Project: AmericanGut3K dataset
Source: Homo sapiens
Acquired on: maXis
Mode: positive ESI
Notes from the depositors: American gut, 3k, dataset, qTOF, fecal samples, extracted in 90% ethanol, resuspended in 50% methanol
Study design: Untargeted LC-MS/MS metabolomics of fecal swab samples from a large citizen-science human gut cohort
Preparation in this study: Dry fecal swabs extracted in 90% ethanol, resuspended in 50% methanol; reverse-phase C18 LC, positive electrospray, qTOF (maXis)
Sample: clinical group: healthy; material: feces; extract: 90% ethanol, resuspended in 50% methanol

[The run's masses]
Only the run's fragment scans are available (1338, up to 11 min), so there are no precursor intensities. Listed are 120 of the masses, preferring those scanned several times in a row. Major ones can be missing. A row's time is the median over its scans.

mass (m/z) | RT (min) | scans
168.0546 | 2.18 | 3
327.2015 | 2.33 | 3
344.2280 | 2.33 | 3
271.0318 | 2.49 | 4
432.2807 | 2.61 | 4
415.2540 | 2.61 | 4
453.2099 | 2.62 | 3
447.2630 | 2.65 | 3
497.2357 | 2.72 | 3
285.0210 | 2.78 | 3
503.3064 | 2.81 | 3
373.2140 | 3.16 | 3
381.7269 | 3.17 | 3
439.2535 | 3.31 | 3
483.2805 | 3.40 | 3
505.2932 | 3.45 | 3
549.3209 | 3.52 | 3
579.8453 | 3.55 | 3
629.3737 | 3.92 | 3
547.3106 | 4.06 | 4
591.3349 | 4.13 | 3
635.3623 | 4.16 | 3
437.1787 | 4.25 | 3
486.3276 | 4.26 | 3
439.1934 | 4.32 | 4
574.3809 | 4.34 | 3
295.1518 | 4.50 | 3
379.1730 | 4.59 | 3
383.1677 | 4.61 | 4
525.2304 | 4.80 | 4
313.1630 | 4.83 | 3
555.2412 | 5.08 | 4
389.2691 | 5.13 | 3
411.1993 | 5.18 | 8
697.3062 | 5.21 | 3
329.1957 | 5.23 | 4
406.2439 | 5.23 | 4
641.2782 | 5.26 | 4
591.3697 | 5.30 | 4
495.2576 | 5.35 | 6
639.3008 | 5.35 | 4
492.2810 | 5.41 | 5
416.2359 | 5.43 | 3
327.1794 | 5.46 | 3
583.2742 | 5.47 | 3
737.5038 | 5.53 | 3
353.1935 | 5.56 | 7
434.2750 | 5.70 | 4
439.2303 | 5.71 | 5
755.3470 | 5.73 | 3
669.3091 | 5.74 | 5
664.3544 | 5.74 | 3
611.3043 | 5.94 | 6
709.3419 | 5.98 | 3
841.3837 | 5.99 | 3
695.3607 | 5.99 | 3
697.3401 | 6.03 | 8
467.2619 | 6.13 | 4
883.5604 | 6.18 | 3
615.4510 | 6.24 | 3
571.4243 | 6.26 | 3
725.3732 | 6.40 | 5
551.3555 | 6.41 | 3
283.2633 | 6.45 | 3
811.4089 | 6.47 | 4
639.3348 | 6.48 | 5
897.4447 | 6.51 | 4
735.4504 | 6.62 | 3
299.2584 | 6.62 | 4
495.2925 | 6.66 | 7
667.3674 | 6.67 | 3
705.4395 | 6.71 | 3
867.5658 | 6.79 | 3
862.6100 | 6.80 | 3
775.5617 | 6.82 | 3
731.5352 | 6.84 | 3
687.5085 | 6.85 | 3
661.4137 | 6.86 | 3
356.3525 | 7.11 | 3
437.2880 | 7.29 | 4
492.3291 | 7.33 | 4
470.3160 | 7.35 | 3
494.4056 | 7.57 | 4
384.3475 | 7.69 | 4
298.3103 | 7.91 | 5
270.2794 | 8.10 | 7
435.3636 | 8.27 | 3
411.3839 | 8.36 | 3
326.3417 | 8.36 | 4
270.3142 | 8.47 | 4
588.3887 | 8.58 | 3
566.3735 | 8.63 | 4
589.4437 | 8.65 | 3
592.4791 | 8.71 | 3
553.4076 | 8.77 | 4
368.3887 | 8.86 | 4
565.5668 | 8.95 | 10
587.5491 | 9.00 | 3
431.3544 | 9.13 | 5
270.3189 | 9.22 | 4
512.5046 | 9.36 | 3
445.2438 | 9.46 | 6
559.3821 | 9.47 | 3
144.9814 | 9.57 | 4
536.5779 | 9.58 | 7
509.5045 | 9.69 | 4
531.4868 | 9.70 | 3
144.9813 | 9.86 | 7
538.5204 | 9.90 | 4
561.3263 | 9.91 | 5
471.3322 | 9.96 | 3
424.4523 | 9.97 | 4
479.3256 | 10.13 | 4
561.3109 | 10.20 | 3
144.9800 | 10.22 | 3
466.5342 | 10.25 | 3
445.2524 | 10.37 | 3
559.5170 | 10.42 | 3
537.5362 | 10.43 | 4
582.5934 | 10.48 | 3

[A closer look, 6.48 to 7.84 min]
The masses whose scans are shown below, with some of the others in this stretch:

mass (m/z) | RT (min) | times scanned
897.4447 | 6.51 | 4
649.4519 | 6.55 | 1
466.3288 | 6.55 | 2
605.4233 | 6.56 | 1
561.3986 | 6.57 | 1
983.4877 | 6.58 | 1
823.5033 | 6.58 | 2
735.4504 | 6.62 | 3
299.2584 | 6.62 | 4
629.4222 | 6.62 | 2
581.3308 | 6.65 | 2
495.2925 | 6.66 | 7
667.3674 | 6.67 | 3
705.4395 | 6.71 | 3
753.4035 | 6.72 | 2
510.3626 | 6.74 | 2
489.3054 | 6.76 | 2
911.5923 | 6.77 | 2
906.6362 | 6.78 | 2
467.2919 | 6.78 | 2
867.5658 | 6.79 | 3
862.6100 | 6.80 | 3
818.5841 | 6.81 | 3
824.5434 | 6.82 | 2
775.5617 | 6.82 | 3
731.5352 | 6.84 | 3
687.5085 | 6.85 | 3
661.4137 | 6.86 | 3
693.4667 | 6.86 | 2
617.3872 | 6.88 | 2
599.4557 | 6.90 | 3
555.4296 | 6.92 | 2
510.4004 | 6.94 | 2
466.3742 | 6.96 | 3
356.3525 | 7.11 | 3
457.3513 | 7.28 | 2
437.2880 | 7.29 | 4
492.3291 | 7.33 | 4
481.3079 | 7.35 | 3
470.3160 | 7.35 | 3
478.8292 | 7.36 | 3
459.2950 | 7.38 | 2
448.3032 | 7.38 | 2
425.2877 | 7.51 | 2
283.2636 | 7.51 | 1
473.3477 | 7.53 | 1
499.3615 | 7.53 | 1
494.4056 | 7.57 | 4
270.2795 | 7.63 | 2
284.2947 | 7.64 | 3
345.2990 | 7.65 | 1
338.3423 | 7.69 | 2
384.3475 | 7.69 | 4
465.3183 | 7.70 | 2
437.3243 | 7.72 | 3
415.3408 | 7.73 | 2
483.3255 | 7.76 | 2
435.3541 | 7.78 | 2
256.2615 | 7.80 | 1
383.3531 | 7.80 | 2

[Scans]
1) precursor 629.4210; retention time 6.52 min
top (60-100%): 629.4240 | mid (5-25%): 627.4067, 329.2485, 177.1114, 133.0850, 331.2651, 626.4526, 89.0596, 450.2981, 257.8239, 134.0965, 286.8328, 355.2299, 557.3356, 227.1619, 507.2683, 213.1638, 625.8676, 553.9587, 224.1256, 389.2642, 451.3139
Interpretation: Ion formula probably C34H61O10+. This scan alone may not settle the call.

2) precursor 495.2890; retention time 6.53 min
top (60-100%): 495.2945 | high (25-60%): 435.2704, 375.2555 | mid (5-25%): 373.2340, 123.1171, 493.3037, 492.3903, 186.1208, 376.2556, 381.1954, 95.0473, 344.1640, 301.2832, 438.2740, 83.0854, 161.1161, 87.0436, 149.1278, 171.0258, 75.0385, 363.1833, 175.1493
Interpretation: Ion formula probably C25H44NaO8+. This scan alone may not settle the call.

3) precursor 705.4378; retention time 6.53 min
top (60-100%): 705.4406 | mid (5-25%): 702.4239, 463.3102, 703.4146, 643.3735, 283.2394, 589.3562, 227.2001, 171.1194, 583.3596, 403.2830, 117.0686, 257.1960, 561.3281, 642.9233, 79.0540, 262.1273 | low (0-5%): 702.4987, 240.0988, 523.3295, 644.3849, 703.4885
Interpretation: Ion formula probably C36H65O13+. This scan alone may not settle the call.

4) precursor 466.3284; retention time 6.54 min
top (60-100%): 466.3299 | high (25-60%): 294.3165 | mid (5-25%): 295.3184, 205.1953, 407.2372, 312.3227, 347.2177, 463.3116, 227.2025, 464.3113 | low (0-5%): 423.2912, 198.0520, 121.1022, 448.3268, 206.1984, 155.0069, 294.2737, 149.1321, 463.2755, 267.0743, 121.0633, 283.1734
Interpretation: Ion formula C23H49NO6P+; adduct and structure open.

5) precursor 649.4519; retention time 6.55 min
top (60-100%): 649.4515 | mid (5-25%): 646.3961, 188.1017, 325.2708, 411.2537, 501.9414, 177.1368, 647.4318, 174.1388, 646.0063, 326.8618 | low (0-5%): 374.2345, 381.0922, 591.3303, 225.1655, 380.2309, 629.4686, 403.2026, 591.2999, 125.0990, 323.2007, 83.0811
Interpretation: Ion formula probably C32H66NaO11+. This scan alone may not settle the call.

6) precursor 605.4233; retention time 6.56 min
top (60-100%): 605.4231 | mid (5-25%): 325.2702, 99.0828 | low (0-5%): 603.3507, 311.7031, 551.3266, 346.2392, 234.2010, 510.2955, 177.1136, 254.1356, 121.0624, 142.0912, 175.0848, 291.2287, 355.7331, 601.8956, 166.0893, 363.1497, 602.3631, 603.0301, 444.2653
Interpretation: Ion formula probably C30H62NaO10+. This scan alone may not settle the call.

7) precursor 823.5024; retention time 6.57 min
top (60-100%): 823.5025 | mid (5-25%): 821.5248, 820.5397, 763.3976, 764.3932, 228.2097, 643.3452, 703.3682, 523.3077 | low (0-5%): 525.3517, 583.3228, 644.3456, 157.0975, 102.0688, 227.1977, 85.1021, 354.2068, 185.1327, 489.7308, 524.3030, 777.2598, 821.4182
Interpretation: Ion formula probably C39H76NaO16+. Another ion of the same compound would help confirm this.

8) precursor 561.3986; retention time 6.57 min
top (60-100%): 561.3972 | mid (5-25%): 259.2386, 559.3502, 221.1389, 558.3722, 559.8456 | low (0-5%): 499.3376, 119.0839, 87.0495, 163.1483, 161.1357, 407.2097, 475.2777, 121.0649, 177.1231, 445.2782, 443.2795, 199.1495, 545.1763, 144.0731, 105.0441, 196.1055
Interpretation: Ion formula probably C28H58NaO9+. This scan alone may not settle the call.

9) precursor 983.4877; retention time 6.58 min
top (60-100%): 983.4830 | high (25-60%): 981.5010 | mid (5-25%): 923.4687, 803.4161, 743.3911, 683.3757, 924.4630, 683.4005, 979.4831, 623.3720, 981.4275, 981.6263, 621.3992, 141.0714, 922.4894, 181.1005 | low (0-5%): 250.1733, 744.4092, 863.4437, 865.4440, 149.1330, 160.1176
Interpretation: Ion formula probably C47H76NaO20+. This scan alone may not settle the call. Estimated probability 0.81.
Peaks:
  149.1330: C11H17+
  181.1005: C14H13+
  623.3720: C32H56NaO10+
  683.3757: C37H56NaO10+
  743.3911: C30H63O20+
  803.4161: C41H64NaO14+
  922.4894: C46H75NaO17+•
  924.4630: C45H73NaO18+•
  983.4830: C47H76NaO20+ (precursor)

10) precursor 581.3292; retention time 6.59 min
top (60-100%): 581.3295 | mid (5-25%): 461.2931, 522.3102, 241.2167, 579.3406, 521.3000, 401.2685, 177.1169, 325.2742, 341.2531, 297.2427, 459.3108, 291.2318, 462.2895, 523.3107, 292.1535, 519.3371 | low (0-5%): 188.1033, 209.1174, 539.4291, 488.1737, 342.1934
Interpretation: Ion formula probably C31H49O10+. This scan alone may not settle the call.

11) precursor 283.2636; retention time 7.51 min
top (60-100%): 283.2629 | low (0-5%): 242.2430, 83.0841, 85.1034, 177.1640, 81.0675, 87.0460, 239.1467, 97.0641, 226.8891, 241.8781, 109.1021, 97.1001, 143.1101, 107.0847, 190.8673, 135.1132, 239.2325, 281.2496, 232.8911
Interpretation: Ion formula probably C18H35O2+. Possibly formed in the source.

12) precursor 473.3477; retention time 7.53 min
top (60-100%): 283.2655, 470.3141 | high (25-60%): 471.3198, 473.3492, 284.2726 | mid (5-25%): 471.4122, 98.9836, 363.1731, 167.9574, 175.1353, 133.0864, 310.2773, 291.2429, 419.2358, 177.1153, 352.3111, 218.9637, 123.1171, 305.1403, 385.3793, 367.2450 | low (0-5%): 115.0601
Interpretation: Ion formula probably C26H49O7+. This scan alone may not settle the call.

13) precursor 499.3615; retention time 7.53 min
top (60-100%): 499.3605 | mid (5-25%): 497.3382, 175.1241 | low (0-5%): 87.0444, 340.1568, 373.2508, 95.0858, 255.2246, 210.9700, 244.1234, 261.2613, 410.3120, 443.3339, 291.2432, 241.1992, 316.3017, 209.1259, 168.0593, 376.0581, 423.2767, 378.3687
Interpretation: Ion formula C26H52NaO7+; adduct and structure open. Another ion of the same compound would help confirm this.

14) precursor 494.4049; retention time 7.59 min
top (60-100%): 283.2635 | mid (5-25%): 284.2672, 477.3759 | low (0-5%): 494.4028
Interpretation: Ion formula C26H56NO7+; adduct and structure open. Much of the strong signal is not assigned to this ion.

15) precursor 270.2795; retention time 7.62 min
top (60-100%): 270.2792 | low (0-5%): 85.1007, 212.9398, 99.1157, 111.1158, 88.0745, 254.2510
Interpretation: Ion C17H36NO+, likely [M+H]+ of C17H35NO; structure open. Estimated probability 0.86.
Peaks:
  85.1007: C6H13+
  88.0745: C4H10NO+
  99.1157: C7H15+
  111.1158: C8H15+
  270.2792: C17H36NO+ (precursor)
Candidates for C17H35NO [M+H]+, with the chance of each:
  0.28 Capsi-amide, CC(=O)NCCCCCCCCCCCCC(C)C
  0.06 2-methyl-N-[7-methyl-5-(2-methylpropyl)octyl]propanamide, CC(C)CC(CCCCNC(=O)C(C)C)CC(C)C
  0.04 4-tridecylmorpholine, CCCCCCCCCCCCCN1CCOCC1
  0.62 other

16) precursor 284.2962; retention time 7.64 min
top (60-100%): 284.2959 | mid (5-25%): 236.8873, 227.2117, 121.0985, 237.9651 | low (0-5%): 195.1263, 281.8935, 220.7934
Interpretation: Ion formula probably C18H38NO+. This scan alone may not settle the call.

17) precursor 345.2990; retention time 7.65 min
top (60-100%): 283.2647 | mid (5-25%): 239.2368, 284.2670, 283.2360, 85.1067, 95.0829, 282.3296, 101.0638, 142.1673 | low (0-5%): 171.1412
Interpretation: Ion formula C20H41O4+; adduct and structure open. This scan alone may not settle the call.

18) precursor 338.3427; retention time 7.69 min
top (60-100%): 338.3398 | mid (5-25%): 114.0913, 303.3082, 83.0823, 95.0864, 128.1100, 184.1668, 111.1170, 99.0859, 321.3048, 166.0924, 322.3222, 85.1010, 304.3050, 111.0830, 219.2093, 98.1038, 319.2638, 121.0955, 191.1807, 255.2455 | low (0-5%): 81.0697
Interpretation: Ion formula probably C22H44NO+.

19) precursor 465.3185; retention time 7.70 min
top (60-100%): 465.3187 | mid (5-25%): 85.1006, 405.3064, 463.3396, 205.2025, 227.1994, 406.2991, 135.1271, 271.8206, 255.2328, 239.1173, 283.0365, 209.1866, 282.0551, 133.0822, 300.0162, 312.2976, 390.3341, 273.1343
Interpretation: Ion formula probably C25H46NaO6+. This scan alone may not settle the call.

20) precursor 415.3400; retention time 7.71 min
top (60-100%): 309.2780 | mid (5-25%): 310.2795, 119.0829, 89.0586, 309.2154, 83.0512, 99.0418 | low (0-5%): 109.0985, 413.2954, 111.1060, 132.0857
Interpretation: [M+H]+ of C24H46O5; a weak lead is 2-[2-(2-hydroxyethoxy)ethoxy]ethyl (Z)-octadec-9-enoate, CCCCCCCCC=CCCCCCCCC(=O)OCCOCCOCCO or something close to it. Estimated probability 0.55. Class: Fatty Acyls. This scan alone may not settle the call.
Peaks:
  309.2780: C20H37O2+

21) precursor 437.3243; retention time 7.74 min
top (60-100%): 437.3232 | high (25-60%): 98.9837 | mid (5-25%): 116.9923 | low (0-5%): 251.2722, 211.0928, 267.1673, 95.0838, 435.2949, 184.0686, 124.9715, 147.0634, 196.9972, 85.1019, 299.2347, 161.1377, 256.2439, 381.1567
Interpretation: Comes out with scan 20, and the two masses fit one molecule, C24H46O5, as [M+H]+ there and [M+Na]+ here. That would make the ion C24H46NaO5+.
Peaks:
  85.1019: C6H13+
  211.0928: C9H16NaO4+
  251.2722: C18H35+
  299.2347: C21H31O+
  437.3232: C24H46NaO5+ (precursor)

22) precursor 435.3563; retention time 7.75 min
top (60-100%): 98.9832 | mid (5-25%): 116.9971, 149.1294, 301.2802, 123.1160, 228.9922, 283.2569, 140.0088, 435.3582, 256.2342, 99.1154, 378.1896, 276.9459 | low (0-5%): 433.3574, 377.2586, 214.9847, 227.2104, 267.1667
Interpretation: Ion formula probably C24H48N2NaO3+. This scan alone may not settle the call. Estimated probability 0.67.
Peaks:
  123.1160: C9H15+
  227.2104: C13H27N2O+
  267.1667: C12H24N2NaO3+
  435.3582: C24H48N2NaO3+ (precursor)
Candidates for C24H48N2O3 [M+Na]+, with the chance of each:
  0.33 2-amino-6-(octadecanoylamino)hexanoic acid, CCCCCCCCCCCCCCCCCC(=O)NCCCCC(N)C(=O)O
  0.67 other

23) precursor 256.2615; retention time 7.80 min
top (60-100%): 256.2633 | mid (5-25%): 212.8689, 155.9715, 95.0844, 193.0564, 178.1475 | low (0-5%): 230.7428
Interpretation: Ion formula probably C16H34NO+. This scan alone may not settle the call.

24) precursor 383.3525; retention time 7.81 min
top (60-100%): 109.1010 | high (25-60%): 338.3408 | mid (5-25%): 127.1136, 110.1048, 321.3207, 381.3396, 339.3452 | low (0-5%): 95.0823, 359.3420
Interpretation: Ion formula C24H47O3+; adduct and structure open. This scan alone may not settle the call. Estimated probability 0.94.
Peaks:
  109.1010: C8H13+

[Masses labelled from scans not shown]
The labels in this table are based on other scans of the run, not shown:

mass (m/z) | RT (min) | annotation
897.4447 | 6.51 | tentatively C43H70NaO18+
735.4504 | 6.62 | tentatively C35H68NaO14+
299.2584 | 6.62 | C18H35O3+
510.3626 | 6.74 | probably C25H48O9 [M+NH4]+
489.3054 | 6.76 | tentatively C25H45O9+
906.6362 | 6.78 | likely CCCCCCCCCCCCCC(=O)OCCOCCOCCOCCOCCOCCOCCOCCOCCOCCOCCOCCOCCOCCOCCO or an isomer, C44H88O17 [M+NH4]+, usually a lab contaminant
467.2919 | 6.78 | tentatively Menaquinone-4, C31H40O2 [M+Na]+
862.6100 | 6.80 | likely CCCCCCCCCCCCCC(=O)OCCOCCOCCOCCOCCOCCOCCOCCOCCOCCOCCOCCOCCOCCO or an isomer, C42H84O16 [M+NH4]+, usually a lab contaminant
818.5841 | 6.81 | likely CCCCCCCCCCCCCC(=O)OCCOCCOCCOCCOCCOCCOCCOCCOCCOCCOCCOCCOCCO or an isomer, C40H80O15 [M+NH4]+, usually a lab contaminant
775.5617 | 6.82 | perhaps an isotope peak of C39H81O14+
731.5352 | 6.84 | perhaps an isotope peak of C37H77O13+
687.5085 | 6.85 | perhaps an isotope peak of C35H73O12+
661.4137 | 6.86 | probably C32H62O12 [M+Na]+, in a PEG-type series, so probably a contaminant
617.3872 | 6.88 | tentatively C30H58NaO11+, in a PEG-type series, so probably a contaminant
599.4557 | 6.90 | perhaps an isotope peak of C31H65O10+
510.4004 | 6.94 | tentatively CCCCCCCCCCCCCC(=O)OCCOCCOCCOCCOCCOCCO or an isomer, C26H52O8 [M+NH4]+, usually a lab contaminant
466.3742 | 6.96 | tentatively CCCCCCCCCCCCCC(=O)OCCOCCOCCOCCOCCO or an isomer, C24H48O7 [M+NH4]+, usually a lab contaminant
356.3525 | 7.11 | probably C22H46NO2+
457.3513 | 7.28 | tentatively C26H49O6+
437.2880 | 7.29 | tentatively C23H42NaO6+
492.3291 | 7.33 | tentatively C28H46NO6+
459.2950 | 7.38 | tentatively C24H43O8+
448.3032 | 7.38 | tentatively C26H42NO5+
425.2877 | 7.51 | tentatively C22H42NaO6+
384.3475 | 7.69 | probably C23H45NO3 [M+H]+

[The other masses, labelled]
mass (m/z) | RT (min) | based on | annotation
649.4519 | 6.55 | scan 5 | tentatively C32H66NaO11+
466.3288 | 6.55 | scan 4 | probably C23H49NO6P+
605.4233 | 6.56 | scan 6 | tentatively C30H62NaO10+
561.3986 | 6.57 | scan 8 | tentatively C28H58NaO9+
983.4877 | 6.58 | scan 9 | tentatively C47H76NaO20+
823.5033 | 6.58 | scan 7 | tentatively C39H76NaO16+
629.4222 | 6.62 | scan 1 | tentatively C34H61O10+
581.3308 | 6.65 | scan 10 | tentatively C31H49O10+
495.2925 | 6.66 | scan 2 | tentatively C25H44NaO8+
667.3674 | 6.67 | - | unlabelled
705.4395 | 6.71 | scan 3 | tentatively C36H65O13+, in a PEG-type series, so probably a contaminant
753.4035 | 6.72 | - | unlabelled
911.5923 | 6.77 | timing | probably [M+Na]+ of the molecule that gives 906.6362 (C44H88O17), usually a lab contaminant
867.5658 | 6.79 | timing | probably [M+Na]+ of the molecule that gives 862.6100 (C42H84O16), usually a lab contaminant
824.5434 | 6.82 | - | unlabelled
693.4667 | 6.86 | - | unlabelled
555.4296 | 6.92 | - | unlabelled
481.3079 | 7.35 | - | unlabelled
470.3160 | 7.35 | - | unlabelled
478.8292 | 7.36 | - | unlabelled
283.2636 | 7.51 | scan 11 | tentatively C18H35O2+
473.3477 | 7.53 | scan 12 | tentatively C26H49O7+
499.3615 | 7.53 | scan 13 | probably C26H52NaO7+
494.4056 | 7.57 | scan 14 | probably C26H56NO7+ (the spectrum may be mixed)
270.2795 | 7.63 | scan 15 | probably C17H35NO [M+H]+
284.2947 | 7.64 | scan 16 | tentatively C18H38NO+
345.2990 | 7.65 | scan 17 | probably C20H41O4+
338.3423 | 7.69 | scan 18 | tentatively C22H44NO+
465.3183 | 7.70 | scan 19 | tentatively C25H46NaO6+
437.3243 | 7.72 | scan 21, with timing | probably [M+Na]+ of the molecule that gives 415.3408 (C24H46O5), usually a lab contaminant
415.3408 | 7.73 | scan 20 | tentatively 2-[2-(2-hydroxyethoxy)ethoxy]ethyl (Z)-octadec-9-enoate or an isomer, C24H46O5 [M+H]+, usually a lab contaminant
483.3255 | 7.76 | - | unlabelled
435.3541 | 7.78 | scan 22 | tentatively C24H48N2NaO3+
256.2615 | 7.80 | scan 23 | tentatively C16H34NO+
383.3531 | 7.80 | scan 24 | probably C24H47O3+

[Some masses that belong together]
- At 6.78 min, 2 masses probably come from one molecule, likely CCCCCCCCCCCCCC(=O)OCCOCCOCCOCCOCCOCCOCCOCCOCCOCCOCCOCCOCCOCCOCCO or an isomer (C44H88O17), usually a lab contaminant: 906.6362 [M+NH4]+ and 911.5923 [M+Na]+.
- At 6.80 min, 2 masses probably come from one molecule, likely CCCCCCCCCCCCCC(=O)OCCOCCOCCOCCOCCOCCOCCOCCOCCOCCOCCOCCOCCOCCO or an isomer (C42H84O16), usually a lab contaminant: 862.6100 [M+NH4]+ and 867.5658 [M+Na]+.
- At 7.73 min, 2 masses probably come from one molecule, tentatively 2-[2-(2-hydroxyethoxy)ethoxy]ethyl (Z)-octadec-9-enoate or an isomer (C24H46O5), usually a lab contaminant: 415.3408 [M+H]+ and 437.3243 [M+Na]+.